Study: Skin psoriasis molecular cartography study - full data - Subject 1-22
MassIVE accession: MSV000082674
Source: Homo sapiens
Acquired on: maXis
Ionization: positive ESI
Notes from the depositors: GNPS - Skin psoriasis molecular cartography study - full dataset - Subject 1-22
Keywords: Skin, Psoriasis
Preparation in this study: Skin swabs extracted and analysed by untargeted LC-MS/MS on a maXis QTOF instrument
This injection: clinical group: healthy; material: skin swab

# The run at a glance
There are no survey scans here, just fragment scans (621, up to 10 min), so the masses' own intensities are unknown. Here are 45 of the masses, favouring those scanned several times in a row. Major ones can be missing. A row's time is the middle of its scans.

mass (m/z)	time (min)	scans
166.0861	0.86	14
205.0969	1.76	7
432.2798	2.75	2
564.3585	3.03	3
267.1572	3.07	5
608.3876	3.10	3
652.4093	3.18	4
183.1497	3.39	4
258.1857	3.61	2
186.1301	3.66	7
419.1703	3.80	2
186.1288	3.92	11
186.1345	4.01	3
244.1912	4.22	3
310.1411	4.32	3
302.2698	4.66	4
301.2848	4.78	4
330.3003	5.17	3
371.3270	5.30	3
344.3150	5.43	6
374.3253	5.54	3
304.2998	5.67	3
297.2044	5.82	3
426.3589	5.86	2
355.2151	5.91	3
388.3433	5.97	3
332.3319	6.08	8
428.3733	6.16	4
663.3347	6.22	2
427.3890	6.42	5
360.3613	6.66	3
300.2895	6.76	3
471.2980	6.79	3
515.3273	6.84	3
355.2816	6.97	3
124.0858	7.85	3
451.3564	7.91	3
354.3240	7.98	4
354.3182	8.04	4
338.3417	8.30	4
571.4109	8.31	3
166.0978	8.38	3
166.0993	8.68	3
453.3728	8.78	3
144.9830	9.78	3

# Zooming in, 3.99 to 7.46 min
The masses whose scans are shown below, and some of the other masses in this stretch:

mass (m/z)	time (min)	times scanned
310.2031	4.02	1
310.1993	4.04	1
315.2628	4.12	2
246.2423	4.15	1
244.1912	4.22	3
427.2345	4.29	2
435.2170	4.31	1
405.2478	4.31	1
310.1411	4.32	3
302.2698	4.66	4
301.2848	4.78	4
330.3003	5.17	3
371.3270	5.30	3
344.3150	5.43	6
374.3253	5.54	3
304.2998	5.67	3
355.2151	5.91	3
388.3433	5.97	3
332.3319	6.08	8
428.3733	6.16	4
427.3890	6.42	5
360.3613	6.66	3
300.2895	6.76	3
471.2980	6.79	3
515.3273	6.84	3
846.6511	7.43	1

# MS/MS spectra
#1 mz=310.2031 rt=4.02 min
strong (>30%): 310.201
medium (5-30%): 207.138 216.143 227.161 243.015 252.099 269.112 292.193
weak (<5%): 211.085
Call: Tentative composition C17H28NO4+. This scan alone may not settle the call.

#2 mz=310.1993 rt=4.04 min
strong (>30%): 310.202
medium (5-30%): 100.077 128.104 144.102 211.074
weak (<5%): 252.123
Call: Tentative composition C17H28NO4+. This scan alone may not settle the call.

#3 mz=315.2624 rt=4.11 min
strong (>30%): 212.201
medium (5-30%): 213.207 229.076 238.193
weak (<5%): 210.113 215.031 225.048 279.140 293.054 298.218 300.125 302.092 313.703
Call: Tentative composition C17H35N2O3+. This scan alone may not settle the call.
Fragment ions:
212.201 = C13H26NO+

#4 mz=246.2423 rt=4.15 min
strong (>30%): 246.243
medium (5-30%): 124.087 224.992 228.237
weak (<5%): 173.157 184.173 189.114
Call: Ion formula C14H32NO2+; adduct and structure open. This scan alone may not settle the call.

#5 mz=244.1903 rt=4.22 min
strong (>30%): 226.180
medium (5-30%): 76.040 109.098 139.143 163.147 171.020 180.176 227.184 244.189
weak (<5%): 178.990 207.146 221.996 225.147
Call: Ion formula C13H26NO3+; adduct and structure open. This scan alone may not settle the call.
Fragment ions:
244.189 = C13H26NO3+ (precursor)
226.180 = C13H24NO2+ (loss of H2O)
76.040 = C2H6NO2+

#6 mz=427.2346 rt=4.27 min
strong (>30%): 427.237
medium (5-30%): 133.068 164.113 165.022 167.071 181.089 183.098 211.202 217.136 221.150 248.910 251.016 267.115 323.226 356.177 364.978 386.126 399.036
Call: Tentative composition C26H32N2NaO2+. This ion alone may not settle the call.

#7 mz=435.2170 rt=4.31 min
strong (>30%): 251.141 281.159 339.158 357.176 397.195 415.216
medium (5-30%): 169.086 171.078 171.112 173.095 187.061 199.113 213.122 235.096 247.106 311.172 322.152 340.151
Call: Ion formula C24H32FO6+; adduct and structure open. Much of the strong signal is not assigned to this ion.

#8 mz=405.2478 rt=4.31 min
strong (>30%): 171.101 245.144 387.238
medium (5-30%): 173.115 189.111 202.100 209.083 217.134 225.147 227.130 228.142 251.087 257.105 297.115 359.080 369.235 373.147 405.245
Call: Tentative composition C21H35F2O5+. This scan alone may not settle the call.

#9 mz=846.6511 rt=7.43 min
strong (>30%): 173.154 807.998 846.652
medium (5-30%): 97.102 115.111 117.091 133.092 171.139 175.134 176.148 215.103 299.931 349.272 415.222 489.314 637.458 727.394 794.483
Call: Tentative composition C43H92NO14+. This ion alone may not settle the call.

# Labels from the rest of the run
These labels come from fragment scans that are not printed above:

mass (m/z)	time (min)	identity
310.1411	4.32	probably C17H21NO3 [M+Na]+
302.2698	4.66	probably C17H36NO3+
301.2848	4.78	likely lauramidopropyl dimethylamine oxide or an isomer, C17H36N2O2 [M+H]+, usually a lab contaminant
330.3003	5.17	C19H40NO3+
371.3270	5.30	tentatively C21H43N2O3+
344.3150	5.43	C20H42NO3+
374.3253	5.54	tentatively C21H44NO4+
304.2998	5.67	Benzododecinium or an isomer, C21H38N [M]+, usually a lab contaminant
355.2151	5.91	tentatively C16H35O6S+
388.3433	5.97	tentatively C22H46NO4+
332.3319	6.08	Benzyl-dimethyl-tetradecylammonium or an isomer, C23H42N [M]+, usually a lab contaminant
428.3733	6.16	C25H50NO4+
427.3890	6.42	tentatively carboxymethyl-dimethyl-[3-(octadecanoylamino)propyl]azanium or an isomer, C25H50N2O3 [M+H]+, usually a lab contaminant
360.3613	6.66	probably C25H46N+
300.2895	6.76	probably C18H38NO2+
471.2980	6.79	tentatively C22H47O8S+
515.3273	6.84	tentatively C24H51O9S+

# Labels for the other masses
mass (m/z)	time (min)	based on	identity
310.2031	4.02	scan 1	tentatively C17H28NO4+
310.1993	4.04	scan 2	tentatively C17H28NO4+
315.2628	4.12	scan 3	tentatively C17H35N2O3+
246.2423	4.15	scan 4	probably C14H32NO2+
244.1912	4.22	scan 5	probably C13H26NO3+
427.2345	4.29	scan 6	tentatively C26H32N2NaO2+
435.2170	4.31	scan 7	probably C24H32FO6+ (the spectrum may be mixed)
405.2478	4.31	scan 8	tentatively C21H35F2O5+
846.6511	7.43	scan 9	tentatively C43H92NO14+